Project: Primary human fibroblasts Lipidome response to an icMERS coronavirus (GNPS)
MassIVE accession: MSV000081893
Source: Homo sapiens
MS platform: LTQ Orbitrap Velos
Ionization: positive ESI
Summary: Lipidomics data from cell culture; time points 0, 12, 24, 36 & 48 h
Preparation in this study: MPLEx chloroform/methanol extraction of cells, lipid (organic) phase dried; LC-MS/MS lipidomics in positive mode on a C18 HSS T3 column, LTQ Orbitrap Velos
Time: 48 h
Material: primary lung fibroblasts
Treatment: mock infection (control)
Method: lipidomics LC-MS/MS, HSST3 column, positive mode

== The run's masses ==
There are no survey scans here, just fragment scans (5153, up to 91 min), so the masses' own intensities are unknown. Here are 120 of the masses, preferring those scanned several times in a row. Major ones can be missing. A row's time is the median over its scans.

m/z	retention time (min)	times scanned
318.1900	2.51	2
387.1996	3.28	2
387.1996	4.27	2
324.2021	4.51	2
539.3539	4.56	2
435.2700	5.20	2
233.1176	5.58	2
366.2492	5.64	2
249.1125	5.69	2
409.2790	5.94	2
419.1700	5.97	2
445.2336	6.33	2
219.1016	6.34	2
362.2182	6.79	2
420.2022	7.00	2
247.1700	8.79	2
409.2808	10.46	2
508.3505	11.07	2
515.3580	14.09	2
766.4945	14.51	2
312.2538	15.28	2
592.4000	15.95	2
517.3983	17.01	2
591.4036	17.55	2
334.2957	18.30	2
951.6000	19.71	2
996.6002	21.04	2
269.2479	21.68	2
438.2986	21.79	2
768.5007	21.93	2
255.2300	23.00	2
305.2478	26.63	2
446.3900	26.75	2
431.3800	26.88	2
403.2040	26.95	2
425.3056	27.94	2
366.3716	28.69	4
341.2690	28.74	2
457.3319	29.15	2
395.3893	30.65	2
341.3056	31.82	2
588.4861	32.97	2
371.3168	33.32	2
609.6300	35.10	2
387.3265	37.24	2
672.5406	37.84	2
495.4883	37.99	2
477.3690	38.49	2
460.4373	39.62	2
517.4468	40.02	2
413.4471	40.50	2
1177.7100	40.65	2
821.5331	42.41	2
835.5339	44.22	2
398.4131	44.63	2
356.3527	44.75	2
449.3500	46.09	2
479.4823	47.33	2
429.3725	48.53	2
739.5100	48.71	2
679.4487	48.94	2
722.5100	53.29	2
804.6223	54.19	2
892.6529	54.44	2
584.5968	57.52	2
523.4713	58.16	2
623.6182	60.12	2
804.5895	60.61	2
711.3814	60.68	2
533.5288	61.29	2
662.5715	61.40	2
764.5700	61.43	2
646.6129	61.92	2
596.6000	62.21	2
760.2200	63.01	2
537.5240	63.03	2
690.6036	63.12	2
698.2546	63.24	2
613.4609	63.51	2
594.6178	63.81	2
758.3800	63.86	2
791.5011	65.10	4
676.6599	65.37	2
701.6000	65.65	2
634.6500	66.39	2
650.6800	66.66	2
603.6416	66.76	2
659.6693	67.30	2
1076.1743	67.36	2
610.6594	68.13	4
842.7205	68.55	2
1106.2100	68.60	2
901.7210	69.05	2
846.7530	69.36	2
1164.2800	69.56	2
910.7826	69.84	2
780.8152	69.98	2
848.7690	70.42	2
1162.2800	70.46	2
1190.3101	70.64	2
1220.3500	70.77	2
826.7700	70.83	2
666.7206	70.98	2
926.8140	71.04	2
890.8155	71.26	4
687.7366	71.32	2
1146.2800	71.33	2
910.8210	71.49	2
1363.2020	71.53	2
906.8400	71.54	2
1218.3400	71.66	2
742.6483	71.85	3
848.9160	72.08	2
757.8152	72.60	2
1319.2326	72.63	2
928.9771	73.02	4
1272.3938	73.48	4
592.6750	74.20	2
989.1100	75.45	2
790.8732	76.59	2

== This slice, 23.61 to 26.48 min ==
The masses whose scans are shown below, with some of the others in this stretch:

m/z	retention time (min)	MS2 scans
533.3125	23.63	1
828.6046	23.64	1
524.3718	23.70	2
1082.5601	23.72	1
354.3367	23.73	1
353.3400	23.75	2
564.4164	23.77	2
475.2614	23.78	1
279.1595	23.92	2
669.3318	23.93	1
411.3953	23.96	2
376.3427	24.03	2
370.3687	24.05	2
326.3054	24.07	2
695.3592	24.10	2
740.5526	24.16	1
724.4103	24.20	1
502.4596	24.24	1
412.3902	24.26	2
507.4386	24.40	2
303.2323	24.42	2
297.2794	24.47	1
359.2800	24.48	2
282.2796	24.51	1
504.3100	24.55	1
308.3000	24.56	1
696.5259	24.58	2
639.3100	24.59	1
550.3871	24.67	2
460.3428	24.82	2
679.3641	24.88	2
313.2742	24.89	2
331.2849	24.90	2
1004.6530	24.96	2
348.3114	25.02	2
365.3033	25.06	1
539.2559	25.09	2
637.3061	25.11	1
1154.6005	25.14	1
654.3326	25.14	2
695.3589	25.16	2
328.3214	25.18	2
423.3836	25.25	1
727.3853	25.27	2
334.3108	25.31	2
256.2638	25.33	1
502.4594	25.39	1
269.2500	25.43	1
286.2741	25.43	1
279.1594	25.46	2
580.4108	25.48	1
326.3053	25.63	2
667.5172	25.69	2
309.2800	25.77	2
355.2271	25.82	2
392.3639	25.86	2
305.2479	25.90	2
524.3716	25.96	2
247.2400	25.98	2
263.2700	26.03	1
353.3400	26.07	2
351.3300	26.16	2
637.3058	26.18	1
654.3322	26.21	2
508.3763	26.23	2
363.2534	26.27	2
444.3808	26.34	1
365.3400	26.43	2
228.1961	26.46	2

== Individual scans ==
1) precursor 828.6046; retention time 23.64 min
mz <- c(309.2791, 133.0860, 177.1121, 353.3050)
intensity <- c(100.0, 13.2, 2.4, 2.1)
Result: [M+NH4]+ of C42H82O14; a weak lead is CCCCCCCCC=CCCCCCCCC(=O)OCCOCCOCCOCCOCCOCCOCCOCCOCCOCCOCCOCCO or something close to it.
Possible structures for C42H82O14 [M+NH4]+ (probability):
  CCCCCCCCC=CCCCCCCCC(=O)OCCOCCOCCOCCOCCOCCOCCOCCOCCOCCOCCOCCO: 0.30
  CCCCCCCCC=CCCCCCCCC(=O)C(O)COCCOCCOCCOCCOCCOCCOCCOCCOCCOCCOCCO: 0.13
  none of these: 0.57
Fragment ions:
  133.0860 C6H13O3+
  309.2791 C20H37O2+

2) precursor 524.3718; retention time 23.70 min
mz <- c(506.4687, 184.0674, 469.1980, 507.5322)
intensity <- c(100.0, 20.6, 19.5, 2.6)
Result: The ion is C26H55NO7P+. Much of the strong signal is not assigned to this ion.

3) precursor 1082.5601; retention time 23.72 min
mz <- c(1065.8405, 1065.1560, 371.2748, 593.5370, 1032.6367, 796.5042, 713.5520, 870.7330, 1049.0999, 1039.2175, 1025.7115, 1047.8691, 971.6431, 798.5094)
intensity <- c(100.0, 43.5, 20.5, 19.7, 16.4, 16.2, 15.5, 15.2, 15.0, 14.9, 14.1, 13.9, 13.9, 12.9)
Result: Best ion formula, uncertain: C51H86NO23+. What was isolated is the M+2 isotope of that ion.

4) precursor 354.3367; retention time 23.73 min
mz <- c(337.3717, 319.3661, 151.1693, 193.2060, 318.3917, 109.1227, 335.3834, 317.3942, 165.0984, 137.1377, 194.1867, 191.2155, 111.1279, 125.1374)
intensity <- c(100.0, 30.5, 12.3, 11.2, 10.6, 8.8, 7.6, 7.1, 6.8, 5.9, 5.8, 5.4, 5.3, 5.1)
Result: Best ion formula, uncertain: C22H44NO2+. This scan alone may not settle the call. Much of the strong signal is not assigned to this ion.

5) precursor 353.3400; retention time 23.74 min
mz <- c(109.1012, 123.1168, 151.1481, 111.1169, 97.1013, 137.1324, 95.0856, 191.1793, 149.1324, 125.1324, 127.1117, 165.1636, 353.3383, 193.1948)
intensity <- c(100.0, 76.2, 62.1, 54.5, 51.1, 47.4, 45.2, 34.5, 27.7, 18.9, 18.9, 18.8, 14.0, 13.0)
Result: Likely formula C23H44O2 ([M+H]+, ion C23H45O2+). This scan alone may not settle the call.
Fragment ions:
  95.0856 C7H11+
  97.1013 C7H13+
  109.1012 C8H13+
  111.1169 C8H15+
  123.1168 C9H15+
  125.1324 C9H17+
  127.1117 C8H15O+
  137.1324 C10H17+
  149.1324 C11H17+
  151.1481 C11H19+
  165.1636 C12H21+
  191.1793 C14H23+
  193.1948 C14H25+
  353.3383 precursor

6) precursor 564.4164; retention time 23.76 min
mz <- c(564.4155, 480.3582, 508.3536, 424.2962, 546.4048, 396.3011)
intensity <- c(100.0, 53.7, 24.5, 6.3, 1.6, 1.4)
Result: Best ion formula, uncertain: C35H54N3O3+.
Fragment ions:
  424.2962 C26H38N3O2+
  480.3582 C30H46N3O2+
  508.3536 C31H46N3O3+
  564.4155 precursor

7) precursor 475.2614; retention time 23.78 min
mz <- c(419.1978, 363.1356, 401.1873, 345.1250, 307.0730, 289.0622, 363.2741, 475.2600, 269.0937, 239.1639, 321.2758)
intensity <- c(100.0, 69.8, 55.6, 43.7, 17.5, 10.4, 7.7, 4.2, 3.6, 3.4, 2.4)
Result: Losses from the precursor: C4H8 to 419.1978. Ranked ion formulas (unconfirmed): C26H39N2O4S+ 0.42. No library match.

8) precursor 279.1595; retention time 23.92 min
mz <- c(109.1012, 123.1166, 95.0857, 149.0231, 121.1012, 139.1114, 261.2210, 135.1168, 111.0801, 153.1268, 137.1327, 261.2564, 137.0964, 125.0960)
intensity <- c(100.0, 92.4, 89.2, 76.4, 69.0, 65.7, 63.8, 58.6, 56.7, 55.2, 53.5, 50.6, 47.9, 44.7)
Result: Likely formula C16H22O4 ([M+H]+, ion C16H23O4+). Class: Benzene and substituted derivatives.
Possible structures for C16H22O4 [M+H]+ (probability):
  Dibutyl phthalate, CCCCOC(=O)c1ccccc1C(=O)OCCCC: 0.15
  Diisobutyl phthalate, CC(C)COC(=O)c1ccccc1C(=O)OCC(C)C: 0.09
  MEHP, CCCCC(CC)COC(=O)c1ccccc1C(=O)O: 0.05
  none of these: 0.71
Fragment ions:
  95.0857 C7H11+
  109.1012 C8H13+
  111.0801 C7H11O+
  121.1012 C9H13+
  123.1166 C9H15+
  125.0960 C8H13O+
  135.1168 C10H15+
  137.0964 C9H13O+
  137.1327 C10H17+
  139.1114 C9H15O+
  149.0231 C8H5O3+
  153.1268 C10H17O+

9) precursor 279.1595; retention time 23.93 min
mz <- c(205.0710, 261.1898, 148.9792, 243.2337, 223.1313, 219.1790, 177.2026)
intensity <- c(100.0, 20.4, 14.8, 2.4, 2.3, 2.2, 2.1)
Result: Best ion formula, uncertain: C16H23O4+. Much of the strong signal is not assigned to this ion.

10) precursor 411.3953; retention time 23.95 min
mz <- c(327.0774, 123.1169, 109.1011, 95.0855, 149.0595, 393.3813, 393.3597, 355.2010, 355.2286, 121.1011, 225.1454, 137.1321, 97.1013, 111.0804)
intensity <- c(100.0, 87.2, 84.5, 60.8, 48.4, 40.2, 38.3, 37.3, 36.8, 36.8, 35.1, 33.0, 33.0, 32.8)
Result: Fragments with one fitting formula: 137.1321 C10H17+, 123.1169 C9H15+, 121.1011 C9H13+, 109.1011 C8H13+, 97.1013 C7H13+, 95.0855 C7H11+. Formula: undetermined. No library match.

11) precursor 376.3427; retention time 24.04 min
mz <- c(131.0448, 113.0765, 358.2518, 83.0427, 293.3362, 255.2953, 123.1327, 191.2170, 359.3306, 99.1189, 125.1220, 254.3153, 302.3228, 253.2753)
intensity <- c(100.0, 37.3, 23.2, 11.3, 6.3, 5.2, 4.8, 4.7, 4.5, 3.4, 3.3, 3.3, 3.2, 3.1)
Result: Best ion formula, uncertain: C21H46NO4+. This scan alone may not settle the call.

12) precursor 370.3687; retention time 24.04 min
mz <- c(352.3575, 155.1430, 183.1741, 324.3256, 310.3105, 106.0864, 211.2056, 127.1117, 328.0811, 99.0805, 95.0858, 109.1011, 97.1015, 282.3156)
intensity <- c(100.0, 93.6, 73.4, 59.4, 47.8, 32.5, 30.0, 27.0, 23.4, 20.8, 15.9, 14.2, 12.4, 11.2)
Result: The ion is C23H48NO2+.
Possible structures for C23H47NO2 [M+H]+ (probability):
  CCCCCCCCCCCCCCCCCNCCCCCC(=O)O: 0.05
  2-[2-hydroxyethyl(nonadec-1-enyl)amino]ethanol, CCCCCCCCCCCCCCCCCC=CN(CCO)CCO: 0.05
  none of these: 0.90
Fragment ions:
  95.0858 C7H11+
  97.1015 C7H13+
  99.0805 C6H11O+
  106.0864 C4H12NO2+
  109.1011 C8H13+
  127.1117 C8H15O+
  155.1430 C10H19O+
  183.1741 C12H23O+
  211.2056 C14H27O+
  282.3156 C19H40N+
  310.3105 C20H40NO+
  324.3256 C21H42NO+
  352.3575 C23H46NO+

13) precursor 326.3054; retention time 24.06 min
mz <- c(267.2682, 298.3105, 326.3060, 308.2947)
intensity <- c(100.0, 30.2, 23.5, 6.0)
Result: Likely formula C20H39NO2 ([M+H]+, ion C20H40NO2+).
Possible structures for C20H39NO2 [M+H]+ (probability):
  N-(2-oxoethyl)octadecanamide, CCCCCCCCCCCCCCCCCC(=O)NCC=O: 0.18
  none of these: 0.82
Fragment ions:
  267.2682 C18H35O+
  298.3105 C19H40NO+
  308.2947 C20H38NO+
  326.3060 precursor

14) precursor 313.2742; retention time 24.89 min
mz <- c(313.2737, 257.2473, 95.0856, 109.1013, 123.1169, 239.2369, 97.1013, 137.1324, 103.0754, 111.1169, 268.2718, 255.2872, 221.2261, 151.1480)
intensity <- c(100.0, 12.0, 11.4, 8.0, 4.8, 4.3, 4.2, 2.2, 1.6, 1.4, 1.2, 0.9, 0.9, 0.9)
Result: Probably MG 16:0, C19H38O4, as [M+H-H2O]+.
Fragment ions:
  95.0856 C7H11+
  97.1013 C7H13+
  103.0754 C5H11O2+
  109.1013 C8H13+
  111.1169 C8H15+
  123.1169 C9H15+
  137.1324 C10H17+
  151.1480 C11H19+
  221.2261 C16H29+
  239.2369 C16H31O+
  257.2473 C16H33O2+
  313.2737 precursor

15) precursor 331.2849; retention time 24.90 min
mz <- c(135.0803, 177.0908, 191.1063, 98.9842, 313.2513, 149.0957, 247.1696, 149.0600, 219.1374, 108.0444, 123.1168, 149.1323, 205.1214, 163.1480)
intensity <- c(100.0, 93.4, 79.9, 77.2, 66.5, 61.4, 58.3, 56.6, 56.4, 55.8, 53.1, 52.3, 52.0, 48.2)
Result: Best ion formula, uncertain: C19H39O4+.

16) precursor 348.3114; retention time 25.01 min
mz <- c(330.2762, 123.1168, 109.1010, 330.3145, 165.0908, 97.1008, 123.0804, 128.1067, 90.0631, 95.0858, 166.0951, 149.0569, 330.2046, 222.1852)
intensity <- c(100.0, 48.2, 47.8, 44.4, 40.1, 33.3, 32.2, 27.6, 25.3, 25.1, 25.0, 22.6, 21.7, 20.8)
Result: Fragments with one fitting formula: 123.1168 C9H15+, 109.1010 C8H13+, 97.1008 C7H13+, 95.0858 C7H11+. Ranked ion formulas (unconfirmed): C19H42NO4+ 0.16. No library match.

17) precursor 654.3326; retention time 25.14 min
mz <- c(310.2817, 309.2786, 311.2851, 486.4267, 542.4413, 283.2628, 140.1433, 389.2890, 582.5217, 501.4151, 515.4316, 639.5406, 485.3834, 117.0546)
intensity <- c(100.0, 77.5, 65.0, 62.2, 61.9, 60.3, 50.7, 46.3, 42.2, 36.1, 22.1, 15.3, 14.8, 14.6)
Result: Fragments with one fitting formula: 140.1433 C9H18N+, 117.0546 C5H9O3+. Formula: undetermined. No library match.

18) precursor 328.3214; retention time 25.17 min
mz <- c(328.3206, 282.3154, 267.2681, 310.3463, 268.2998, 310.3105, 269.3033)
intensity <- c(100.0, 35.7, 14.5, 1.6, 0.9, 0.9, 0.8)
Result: Likely formula C20H41NO2 ([M+H]+, ion C20H42NO2+).
Possible structures for C20H41NO2 [M+H]+ (probability):
  NAE 18:0, CCCCCCCCCCCCCCCCCC(=O)NCCO: 0.14
  none of these: 0.86
Fragment ions:
  267.2681 C18H35O+
  282.3154 C19H40N+
  328.3206 precursor

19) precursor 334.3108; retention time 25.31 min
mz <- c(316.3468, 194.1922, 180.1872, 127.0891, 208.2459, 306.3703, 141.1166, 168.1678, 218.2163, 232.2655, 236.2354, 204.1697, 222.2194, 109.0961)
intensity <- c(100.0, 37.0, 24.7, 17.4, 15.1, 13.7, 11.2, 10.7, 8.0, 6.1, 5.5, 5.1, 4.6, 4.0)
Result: Best ion formula, uncertain: C22H40NO+. Much of the strong signal is not assigned to this ion.

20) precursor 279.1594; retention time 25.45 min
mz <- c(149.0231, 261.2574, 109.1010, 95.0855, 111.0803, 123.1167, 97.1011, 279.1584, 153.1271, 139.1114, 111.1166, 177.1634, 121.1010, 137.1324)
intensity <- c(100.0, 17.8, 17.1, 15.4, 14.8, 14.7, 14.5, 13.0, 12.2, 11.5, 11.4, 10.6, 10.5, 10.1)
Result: Likely formula C16H22O4 ([M+H]+, ion C16H23O4+). Class: Benzene and substituted derivatives.
Possible structures for C16H22O4 [M+H]+ (probability):
  Dibutyl phthalate, CCCCOC(=O)c1ccccc1C(=O)OCCCC: 0.15
  Diisobutyl phthalate, CC(C)COC(=O)c1ccccc1C(=O)OCC(C)C: 0.09
  MEHP, CCCCC(CC)COC(=O)c1ccccc1C(=O)O: 0.05
  none of these: 0.71
Fragment ions:
  95.0855 C7H11+
  97.1011 C7H13+
  109.1010 C8H13+
  111.0803 C7H11O+
  111.1166 C8H15+
  121.1010 C9H13+
  123.1167 C9H15+
  137.1324 C10H17+
  139.1114 C9H15O+
  149.0231 C8H5O3+
  153.1271 C10H17O+
  177.1634 C13H21+
  279.1584 precursor

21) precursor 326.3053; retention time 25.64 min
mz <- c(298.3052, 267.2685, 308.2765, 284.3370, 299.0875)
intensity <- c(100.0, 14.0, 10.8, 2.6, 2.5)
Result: The ion is C20H40NO2+. Much of the strong signal is not assigned to this ion.

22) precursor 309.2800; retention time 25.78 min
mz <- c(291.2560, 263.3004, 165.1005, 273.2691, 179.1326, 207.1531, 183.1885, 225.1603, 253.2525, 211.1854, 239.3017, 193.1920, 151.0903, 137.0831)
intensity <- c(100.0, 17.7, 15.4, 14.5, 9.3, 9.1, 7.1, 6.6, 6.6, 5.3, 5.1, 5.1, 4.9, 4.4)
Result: The ion is C20H37O2+. This scan alone may not settle the call. Much of the strong signal is not assigned to this ion.

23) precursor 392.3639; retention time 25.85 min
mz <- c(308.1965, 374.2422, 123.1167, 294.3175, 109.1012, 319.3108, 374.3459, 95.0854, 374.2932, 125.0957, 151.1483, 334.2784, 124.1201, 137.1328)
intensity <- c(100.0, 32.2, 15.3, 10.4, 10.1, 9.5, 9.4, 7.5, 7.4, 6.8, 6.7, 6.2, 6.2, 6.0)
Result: Fragments with one fitting formula: 151.1483 C11H19+, 137.1328 C10H17+, 123.1167 C9H15+, 109.1012 C8H13+, 95.0854 C7H11+. Formula: undetermined. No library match.

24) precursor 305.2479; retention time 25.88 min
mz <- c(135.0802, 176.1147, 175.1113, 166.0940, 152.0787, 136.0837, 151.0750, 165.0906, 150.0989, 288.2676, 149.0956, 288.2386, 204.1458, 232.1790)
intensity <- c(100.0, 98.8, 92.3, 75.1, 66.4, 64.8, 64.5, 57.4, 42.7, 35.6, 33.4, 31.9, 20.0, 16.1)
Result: The ion is C20H33O2+.

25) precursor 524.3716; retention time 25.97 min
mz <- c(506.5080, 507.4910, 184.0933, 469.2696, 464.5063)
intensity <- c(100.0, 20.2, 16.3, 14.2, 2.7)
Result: The ion is C26H55NO7P+. This scan alone may not settle the call. Much of the strong signal is not assigned to this ion.

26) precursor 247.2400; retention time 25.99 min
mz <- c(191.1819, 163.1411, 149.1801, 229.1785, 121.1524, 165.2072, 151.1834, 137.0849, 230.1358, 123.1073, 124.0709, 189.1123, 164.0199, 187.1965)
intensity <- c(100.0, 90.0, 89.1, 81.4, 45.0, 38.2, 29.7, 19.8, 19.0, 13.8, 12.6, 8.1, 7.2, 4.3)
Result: Best ion formula, uncertain: C18H31+. This scan alone may not settle the call. Much of the strong signal is not assigned to this ion.

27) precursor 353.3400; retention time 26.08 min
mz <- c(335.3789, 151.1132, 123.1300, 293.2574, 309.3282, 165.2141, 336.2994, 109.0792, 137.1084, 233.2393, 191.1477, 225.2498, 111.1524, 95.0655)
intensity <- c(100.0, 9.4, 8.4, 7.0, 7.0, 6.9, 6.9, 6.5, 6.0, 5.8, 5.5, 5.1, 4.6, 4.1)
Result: The ion is C23H45O2+. This scan alone may not settle the call. Much of the strong signal is not assigned to this ion.

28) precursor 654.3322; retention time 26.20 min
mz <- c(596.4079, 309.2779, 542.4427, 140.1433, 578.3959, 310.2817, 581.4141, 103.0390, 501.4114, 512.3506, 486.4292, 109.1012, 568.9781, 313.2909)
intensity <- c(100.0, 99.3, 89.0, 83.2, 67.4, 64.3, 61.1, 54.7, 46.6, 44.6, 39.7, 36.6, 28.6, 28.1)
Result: Fragments with one fitting formula: 140.1433 C9H18N+, 109.1012 C8H13+, 103.0390 C4H7O3+. Formula: undetermined. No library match.

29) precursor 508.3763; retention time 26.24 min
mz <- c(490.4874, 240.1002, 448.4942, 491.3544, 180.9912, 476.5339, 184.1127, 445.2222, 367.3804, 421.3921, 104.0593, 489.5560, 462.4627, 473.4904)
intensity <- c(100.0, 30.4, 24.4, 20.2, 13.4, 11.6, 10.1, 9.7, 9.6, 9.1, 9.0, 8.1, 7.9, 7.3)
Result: Best ion formula, uncertain: C26H55NO6P+.

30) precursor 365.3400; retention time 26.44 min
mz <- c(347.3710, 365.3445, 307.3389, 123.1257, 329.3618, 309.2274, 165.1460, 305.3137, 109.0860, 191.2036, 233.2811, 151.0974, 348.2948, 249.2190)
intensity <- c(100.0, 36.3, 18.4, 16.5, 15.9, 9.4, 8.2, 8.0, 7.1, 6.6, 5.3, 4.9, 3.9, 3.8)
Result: The ion is C24H45O2+. This scan alone may not settle the call. Much of the strong signal is not assigned to this ion.

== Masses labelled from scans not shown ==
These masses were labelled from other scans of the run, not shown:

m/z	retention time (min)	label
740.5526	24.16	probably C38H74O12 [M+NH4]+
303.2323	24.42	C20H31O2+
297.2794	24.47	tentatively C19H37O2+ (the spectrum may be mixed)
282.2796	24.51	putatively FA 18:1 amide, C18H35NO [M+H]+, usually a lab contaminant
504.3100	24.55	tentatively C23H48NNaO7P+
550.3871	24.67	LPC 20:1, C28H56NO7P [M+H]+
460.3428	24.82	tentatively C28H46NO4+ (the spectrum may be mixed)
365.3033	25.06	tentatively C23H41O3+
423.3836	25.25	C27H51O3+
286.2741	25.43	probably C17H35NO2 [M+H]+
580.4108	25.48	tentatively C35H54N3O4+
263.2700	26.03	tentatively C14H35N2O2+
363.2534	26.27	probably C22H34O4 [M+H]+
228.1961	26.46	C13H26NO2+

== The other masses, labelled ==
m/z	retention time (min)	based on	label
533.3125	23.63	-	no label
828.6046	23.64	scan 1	tentatively CCCCCCCCC=CCCCCCCCC(=O)OCCOCCOCCOCCOCCOCCOCCOCCOCCOCCOCCOCCO or an isomer, C42H82O14 [M+NH4]+, usually a lab contaminant
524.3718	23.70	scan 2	probably C26H55NO7P+ (the spectrum may be mixed)
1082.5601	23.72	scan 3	perhaps an isotope peak of C51H86NO23+
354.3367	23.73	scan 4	tentatively C22H44NO2+ (the spectrum may be mixed)
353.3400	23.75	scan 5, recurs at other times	probably C23H44O2 [M+H]+ (perhaps background, or a peak's tail)
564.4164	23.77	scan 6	tentatively C35H54N3O3+
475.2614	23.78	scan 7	no label
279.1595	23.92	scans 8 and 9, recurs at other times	probably C16H22O4 [M+H]+ (perhaps background, or a peak's tail)
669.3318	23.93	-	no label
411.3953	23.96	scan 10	no label
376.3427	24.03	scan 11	tentatively C21H46NO4+
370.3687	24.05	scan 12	C23H48NO2+
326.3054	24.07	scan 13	probably C20H39NO2 [M+H]+
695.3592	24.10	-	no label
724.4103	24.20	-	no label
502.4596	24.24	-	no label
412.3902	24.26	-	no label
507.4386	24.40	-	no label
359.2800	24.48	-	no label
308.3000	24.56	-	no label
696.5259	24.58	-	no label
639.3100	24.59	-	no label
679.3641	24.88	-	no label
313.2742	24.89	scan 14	likely MG 16:0, C19H38O4 [M+H-H2O]+
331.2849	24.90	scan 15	tentatively C19H39O4+
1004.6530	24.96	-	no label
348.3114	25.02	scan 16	no label
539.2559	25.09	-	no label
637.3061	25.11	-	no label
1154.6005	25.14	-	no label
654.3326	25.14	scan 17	no label
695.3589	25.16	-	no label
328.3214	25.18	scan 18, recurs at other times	probably C20H41NO2 [M+H]+ (perhaps background, or a peak's tail)
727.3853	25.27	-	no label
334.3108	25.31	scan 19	tentatively C22H40NO+ (the spectrum may be mixed)
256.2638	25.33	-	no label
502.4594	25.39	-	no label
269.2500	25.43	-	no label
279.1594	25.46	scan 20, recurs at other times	probably C16H22O4 [M+H]+ (perhaps background, or a peak's tail)
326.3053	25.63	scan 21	probably C20H40NO2+ (the spectrum may be mixed)
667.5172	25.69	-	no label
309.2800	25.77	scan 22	probably C20H37O2+ (the spectrum may be mixed)
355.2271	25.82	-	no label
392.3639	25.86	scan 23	no label
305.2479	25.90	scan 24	probably C20H33O2+
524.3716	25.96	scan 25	probably C26H55NO7P+ (the spectrum may be mixed)
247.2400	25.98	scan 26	tentatively C18H31+ (the spectrum may be mixed)
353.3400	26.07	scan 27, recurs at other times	probably C23H45O2+ (the spectrum may be mixed) (perhaps background, or a peak's tail)
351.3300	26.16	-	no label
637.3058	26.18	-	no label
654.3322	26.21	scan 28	no label
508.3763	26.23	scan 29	tentatively C26H55NO6P+
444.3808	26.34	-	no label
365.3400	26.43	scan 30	probably C24H45O2+ (the spectrum may be mixed)